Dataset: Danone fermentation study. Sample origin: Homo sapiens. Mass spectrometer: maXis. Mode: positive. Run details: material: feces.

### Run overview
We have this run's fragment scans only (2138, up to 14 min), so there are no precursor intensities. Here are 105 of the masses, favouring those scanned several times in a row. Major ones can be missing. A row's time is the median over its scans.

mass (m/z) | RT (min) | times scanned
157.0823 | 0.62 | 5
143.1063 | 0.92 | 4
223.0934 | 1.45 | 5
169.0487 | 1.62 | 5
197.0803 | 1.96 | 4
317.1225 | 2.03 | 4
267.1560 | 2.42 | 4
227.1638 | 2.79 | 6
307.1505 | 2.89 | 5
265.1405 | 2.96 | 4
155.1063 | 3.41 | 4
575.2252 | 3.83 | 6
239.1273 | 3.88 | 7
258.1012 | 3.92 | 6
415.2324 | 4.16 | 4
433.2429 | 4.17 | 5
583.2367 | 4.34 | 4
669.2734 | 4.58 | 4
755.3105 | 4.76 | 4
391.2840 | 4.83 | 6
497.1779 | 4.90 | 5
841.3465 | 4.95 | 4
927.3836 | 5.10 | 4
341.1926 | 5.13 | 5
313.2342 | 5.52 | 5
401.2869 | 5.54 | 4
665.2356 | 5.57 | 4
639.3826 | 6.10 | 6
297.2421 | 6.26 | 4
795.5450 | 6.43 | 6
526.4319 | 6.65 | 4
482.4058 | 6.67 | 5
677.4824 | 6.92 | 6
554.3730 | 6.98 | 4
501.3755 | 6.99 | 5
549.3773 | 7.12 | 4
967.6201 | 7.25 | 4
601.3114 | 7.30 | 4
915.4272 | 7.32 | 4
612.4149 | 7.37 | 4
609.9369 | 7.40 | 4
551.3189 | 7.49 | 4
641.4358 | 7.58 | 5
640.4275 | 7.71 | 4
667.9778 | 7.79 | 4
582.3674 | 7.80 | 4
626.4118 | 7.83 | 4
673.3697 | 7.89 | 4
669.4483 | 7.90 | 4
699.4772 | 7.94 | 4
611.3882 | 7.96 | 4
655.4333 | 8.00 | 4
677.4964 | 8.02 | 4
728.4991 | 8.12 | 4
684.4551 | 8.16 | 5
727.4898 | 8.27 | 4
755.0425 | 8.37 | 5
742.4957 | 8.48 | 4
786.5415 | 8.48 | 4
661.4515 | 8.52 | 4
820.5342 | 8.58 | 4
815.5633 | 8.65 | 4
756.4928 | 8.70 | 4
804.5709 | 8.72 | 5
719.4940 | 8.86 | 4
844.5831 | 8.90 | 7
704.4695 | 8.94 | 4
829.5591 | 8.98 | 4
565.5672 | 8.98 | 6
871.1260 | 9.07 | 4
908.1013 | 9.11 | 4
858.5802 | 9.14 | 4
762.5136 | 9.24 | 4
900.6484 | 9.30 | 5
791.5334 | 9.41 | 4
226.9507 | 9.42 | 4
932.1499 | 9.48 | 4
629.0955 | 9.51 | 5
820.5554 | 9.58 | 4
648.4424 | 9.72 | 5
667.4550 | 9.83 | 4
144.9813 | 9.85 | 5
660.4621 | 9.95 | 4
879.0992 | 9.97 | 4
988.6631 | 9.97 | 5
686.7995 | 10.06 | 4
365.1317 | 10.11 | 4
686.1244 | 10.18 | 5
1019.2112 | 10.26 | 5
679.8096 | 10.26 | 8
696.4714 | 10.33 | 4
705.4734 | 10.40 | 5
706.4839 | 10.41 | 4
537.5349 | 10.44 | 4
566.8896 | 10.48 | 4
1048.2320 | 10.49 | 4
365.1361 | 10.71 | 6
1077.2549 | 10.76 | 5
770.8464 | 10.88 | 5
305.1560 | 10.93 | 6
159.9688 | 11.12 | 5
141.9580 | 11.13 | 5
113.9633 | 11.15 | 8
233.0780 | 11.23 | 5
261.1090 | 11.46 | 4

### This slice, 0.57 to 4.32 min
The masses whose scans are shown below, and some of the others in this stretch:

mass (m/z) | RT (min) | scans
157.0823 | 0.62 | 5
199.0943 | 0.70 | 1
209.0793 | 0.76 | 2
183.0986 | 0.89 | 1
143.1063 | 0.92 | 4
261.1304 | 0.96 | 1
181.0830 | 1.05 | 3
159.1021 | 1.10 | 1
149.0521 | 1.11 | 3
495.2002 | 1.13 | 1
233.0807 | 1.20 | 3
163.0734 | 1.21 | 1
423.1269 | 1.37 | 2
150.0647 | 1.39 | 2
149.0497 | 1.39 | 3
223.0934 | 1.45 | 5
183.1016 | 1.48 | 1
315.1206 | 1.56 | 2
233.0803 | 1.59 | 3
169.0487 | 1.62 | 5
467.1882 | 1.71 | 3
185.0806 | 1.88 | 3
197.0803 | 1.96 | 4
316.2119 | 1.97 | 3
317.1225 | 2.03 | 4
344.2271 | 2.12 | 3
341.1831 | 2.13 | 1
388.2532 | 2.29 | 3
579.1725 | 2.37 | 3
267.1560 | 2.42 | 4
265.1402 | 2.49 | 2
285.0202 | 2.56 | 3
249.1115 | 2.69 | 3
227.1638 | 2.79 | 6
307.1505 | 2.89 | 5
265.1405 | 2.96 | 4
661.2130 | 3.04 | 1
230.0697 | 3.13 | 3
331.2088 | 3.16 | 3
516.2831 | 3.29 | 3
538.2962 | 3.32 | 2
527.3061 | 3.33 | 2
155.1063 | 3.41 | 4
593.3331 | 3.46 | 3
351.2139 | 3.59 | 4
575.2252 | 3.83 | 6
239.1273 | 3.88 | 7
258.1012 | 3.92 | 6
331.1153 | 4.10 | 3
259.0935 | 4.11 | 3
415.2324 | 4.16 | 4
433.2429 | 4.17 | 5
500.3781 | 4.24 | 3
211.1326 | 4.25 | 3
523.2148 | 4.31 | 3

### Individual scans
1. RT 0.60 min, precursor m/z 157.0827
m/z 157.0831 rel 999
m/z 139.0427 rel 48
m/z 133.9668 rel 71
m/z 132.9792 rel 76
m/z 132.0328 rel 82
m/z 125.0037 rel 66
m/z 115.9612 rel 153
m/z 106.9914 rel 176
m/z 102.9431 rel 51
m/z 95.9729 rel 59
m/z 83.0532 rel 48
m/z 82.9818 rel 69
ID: Tentative composition C6H14NaO3+. The call may need more than this one scan.

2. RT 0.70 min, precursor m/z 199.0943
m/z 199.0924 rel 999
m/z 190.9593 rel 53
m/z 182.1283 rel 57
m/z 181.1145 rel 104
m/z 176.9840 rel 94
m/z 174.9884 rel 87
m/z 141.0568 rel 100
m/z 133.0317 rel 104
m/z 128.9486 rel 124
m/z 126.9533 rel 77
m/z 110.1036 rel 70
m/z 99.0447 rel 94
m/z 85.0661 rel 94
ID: Composition C8H16NaO4+; not identified further. Another ion of the same compound would help confirm this.

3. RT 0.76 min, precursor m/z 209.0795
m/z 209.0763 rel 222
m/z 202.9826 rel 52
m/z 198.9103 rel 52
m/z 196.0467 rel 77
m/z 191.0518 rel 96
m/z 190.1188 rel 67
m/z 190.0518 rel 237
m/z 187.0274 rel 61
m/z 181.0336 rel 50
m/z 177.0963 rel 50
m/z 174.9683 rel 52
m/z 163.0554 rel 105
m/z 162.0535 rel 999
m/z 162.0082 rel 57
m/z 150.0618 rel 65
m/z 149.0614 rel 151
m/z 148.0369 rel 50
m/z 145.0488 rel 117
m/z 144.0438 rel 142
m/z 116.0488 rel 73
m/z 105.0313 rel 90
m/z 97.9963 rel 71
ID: Tentative composition C11H13O4+. This scan alone may not settle the call. Some main peaks are unassigned, so the spectrum may be mixed.

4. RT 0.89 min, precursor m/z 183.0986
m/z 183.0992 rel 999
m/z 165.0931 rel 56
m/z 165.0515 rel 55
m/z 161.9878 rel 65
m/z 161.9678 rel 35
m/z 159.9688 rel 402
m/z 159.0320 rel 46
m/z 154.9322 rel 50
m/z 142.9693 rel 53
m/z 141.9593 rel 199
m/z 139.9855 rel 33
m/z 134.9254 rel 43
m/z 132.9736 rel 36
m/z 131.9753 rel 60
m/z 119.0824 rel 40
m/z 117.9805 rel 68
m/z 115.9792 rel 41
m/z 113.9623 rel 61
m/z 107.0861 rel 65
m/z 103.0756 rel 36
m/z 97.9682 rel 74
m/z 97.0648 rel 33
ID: Reads as inorganic or metal-containing ion. This scan alone may not settle the call.

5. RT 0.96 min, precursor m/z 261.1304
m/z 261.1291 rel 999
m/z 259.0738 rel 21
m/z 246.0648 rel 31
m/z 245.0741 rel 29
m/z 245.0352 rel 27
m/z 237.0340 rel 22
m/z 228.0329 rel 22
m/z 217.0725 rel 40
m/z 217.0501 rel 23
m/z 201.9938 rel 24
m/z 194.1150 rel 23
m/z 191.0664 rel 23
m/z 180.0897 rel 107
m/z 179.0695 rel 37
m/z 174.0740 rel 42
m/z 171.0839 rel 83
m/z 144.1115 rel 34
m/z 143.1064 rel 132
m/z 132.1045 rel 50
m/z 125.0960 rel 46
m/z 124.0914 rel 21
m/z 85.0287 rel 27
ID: Tentative composition C10H22NaO6+. Another ion of the same compound would help confirm this.

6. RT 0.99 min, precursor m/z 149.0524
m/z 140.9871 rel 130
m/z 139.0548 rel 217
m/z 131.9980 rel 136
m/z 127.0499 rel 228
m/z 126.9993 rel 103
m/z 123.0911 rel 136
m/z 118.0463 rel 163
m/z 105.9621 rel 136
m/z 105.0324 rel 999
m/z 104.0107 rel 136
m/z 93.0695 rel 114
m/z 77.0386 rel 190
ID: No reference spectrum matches. Formula: undetermined.

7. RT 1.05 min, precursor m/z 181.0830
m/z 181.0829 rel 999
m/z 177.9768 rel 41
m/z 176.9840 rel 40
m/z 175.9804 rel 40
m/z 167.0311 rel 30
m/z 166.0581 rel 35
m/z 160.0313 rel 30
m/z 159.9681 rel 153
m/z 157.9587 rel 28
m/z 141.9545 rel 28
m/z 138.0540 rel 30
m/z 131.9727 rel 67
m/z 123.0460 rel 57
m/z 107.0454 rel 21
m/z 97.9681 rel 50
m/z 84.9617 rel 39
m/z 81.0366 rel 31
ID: Reads as inorganic or metal-containing ion. This scan alone may not settle the call.

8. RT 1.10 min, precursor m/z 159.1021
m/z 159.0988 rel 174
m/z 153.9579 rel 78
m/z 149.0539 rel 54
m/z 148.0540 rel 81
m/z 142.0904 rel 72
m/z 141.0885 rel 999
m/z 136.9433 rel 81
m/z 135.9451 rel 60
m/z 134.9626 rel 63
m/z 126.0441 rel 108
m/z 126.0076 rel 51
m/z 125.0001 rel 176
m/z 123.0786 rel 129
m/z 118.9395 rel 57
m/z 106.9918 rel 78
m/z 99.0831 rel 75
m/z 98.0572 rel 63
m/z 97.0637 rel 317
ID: Composition C8H15O3+; not identified further. This scan alone may not settle the call.

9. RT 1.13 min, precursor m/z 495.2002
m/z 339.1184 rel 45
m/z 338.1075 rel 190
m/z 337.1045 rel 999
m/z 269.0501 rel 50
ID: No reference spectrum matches. Formula: undetermined.

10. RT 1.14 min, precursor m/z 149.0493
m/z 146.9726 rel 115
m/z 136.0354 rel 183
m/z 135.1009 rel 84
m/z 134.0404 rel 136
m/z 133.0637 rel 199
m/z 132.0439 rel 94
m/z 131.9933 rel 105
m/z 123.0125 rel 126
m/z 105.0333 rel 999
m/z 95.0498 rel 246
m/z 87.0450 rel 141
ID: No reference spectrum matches. Formula: undetermined. Small ions: 95.0498 C6H7O+.

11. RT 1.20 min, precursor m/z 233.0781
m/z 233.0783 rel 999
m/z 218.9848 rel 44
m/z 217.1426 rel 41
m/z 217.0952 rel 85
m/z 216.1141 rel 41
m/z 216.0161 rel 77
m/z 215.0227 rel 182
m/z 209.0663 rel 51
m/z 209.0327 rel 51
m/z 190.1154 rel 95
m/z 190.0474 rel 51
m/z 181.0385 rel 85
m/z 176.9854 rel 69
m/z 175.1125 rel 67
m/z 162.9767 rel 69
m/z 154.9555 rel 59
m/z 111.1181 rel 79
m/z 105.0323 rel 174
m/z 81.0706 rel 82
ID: Tentative composition C11H14NaO4+. This scan alone may not settle the call.

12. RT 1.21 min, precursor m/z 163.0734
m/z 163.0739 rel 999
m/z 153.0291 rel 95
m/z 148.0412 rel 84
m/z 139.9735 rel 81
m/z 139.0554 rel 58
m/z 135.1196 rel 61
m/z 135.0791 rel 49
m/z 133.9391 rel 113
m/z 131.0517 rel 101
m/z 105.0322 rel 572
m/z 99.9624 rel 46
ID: Tentative composition C8H12NaO2+. This scan alone may not settle the call.

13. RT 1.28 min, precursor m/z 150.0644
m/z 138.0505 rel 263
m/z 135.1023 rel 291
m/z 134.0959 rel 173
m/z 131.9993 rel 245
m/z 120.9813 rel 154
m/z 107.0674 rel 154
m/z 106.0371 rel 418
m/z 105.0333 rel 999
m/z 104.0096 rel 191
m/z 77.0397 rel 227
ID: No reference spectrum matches. Formula: undetermined.

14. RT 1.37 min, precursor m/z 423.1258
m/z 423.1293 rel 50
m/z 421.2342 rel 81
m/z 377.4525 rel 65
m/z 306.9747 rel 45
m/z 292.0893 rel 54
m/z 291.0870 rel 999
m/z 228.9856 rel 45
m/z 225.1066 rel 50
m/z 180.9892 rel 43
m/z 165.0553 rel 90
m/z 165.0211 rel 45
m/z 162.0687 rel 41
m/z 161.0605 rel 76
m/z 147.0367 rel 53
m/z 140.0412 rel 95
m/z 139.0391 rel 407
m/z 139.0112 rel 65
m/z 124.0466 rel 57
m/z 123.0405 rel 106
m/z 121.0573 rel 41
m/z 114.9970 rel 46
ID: Tentatively Oc1ccc(C2Oc3cc(OC4OCC(O)C(O)C4O)cc(O)c3CC2O)cc1O or a related isomer (C20H22O10, [M+H]+). This scan alone may not settle the call.
Annotated peaks:
139.0391 = C7H7O3+
161.0605 = C10H9O2+
165.0553 = C9H9O3+
291.0870 = C15H15O6+
423.1293 = C20H23O10+ (precursor)
Structure candidates for C20H22O10 [M+H]+, most likely first:
Oc1ccc(C2Oc3cc(OC4OCC(O)C(O)C4O)cc(O)c3CC2O)cc1O 0.25
OCC1OC(Oc2cc(O)c3c(c2)OC(c2ccc(O)c(O)c2)C(O)C3)C(O)C1O 0.10
Oc1cc(O)c2c(c1)OC(c1ccc(O)c(O)c1)C(OC1OCC(O)C(O)C1O)C2 0.04
OCC1OC(OC2Cc3c(O)cc(O)cc3OC2c2ccc(O)c(O)c2)C(O)C1O 0.03
not listed 0.58

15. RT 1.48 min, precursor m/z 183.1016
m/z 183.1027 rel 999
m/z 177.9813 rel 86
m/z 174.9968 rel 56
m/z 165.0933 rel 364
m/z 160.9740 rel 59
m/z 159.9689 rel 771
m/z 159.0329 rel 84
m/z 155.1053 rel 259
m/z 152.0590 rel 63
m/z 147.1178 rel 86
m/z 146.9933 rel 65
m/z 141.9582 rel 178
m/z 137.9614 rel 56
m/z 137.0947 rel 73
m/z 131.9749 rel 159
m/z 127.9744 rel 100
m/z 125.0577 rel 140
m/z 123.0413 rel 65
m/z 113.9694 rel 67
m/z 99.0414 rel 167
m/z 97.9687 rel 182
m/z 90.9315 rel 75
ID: Tentative composition C10H15O3+. Some main peaks are unassigned, so the spectrum may be mixed.

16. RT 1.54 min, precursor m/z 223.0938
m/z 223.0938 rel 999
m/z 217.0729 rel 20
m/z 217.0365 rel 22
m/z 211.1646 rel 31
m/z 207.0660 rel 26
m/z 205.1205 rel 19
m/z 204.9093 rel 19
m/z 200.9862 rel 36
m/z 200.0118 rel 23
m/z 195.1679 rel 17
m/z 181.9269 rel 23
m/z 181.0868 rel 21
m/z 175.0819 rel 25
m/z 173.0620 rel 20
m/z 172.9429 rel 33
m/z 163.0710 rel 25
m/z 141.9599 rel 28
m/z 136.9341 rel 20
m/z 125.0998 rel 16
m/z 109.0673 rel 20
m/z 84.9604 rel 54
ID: Tentative composition C10H16NaO4+. This scan alone may not settle the call.

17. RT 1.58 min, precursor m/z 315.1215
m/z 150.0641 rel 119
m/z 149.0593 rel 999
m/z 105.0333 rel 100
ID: Likely Diethylene glycol dibenzoate, O=C(OCCOCCOC(=O)c1ccccc1)c1ccccc1 (C18H18O5, [M+H]+). This scan alone may not settle the call.
Annotated peaks:
105.0333 = C7H5O+ benzoyl
149.0593 = C9H9O2+ (piece *CCOC(=O)c1ccccc1)
Structure candidates for C18H18O5 [M+H]+, most likely first:
Diethylene glycol dibenzoate, O=C(OCCOCCOC(=O)c1ccccc1)c1ccccc1 0.82
not listed 0.18

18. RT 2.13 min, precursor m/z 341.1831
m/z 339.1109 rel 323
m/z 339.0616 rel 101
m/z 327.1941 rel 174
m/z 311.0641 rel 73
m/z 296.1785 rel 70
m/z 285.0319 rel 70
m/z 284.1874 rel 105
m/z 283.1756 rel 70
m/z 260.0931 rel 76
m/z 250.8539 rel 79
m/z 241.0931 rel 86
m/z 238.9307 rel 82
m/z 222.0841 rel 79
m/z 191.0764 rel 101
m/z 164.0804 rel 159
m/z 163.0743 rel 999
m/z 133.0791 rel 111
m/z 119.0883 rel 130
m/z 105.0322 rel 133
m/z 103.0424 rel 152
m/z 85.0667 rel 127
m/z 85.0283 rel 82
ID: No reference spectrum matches. Formula: undetermined. Small ions: 85.0283 C4H5O2+.

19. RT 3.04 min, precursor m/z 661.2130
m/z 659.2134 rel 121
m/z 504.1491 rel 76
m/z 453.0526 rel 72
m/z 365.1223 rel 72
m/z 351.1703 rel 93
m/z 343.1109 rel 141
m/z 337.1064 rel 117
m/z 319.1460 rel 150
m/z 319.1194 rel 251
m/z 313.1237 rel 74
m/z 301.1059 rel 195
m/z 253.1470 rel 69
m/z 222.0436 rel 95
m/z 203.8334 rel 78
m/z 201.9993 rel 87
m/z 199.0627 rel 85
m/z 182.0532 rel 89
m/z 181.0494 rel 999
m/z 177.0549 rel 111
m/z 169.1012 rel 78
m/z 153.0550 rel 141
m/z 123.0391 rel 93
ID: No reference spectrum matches. Formula: undetermined. Neutral losses: C12H20O10 to 337.1064. Small ions: 169.1012 C13H13+, 153.0550 C8H9O3+.

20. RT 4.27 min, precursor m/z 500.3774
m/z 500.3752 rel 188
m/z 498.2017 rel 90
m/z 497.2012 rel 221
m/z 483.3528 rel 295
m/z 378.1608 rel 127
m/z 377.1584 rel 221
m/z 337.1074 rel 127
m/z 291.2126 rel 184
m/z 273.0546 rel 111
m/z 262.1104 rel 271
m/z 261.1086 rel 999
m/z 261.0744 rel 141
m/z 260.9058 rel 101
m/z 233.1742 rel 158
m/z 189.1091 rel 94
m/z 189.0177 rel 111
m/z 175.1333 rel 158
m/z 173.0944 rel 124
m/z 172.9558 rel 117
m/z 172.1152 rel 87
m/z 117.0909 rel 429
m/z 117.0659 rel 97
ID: Tentative composition C24H54NO9+. This scan alone may not settle the call. Some main peaks are unassigned, so the spectrum may be mixed.

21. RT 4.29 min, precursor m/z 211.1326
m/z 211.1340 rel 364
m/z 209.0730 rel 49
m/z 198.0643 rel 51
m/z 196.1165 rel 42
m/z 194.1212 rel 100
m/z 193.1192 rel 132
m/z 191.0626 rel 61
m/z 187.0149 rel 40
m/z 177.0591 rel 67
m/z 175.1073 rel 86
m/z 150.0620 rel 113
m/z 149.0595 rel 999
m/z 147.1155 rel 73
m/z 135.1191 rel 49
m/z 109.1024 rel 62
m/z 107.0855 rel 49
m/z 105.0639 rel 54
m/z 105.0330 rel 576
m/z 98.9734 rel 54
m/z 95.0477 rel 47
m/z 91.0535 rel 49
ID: Ion C12H19O3+, likely [M+H]+ of C12H18O3; structure open. This scan alone may not settle the call.
Annotated peaks:
91.0535 = C7H7+
105.0330 = C7H5O+
107.0855 = C8H11+
149.0595 = C9H9O2+
211.1340 = C12H19O3+ (precursor)

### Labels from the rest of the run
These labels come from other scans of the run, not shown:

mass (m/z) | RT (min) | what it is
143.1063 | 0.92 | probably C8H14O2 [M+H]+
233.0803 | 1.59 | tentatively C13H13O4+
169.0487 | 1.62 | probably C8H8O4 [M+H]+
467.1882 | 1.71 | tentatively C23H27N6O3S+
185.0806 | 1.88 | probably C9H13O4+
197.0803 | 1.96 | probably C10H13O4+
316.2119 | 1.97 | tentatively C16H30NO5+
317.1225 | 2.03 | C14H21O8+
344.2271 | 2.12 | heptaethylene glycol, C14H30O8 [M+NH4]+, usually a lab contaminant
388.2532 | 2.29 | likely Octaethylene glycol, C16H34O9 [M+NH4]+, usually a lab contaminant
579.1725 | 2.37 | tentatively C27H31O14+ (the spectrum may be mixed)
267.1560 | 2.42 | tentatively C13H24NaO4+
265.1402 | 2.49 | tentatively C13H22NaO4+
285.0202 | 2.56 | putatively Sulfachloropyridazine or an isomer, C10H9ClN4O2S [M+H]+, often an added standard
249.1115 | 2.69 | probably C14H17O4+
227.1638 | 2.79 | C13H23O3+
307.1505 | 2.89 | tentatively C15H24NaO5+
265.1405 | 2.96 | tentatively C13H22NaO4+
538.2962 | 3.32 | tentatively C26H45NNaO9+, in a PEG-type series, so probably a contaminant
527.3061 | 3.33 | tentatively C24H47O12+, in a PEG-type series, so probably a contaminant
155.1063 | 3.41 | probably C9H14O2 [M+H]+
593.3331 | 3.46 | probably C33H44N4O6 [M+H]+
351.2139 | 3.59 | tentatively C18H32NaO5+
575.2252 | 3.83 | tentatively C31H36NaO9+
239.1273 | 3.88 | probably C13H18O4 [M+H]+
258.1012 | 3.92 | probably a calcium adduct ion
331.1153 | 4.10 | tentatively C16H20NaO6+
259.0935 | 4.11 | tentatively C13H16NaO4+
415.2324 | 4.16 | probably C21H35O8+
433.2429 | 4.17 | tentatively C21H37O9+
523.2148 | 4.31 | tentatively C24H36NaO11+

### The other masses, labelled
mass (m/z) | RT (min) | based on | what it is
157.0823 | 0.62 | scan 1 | tentatively C6H14NaO3+
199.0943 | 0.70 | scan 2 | probably C8H16NaO4+
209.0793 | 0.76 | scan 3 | tentatively C11H13O4+ (the spectrum may be mixed)
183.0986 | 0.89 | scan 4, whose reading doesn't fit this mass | unlabelled
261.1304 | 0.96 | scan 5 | tentatively C10H22NaO6+
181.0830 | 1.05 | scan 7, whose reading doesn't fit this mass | unlabelled
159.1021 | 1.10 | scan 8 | probably C8H15O3+
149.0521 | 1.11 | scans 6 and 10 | unlabelled
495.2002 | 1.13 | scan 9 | unlabelled
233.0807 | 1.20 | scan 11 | tentatively C11H14NaO4+
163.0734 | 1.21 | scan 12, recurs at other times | tentatively C8H12NaO2+ (perhaps background, or a peak's tail)
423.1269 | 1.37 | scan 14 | tentatively Oc1ccc(C2Oc3cc(OC4OCC(O)C(O)C4O)cc(O)c3CC2O)cc1O or an isomer, C20H22O10 [M+H]+
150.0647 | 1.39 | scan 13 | unlabelled
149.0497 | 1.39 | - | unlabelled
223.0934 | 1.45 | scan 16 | tentatively C10H16NaO4+
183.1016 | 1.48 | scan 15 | tentatively C10H15O3+ (the spectrum may be mixed)
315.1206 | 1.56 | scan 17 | likely Diethylene glycol dibenzoate, C18H18O5 [M+H]+, usually a lab contaminant
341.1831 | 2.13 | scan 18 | unlabelled
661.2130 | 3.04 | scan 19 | unlabelled
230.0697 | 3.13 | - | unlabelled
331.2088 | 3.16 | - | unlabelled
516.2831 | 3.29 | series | likely a PEG-type polymer or detergent, one of a series 44.026 Da apart in neutral mass
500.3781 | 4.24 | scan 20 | tentatively C24H54NO9+ (the spectrum may be mixed)
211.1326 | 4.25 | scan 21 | probably C12H18O3 [M+H]+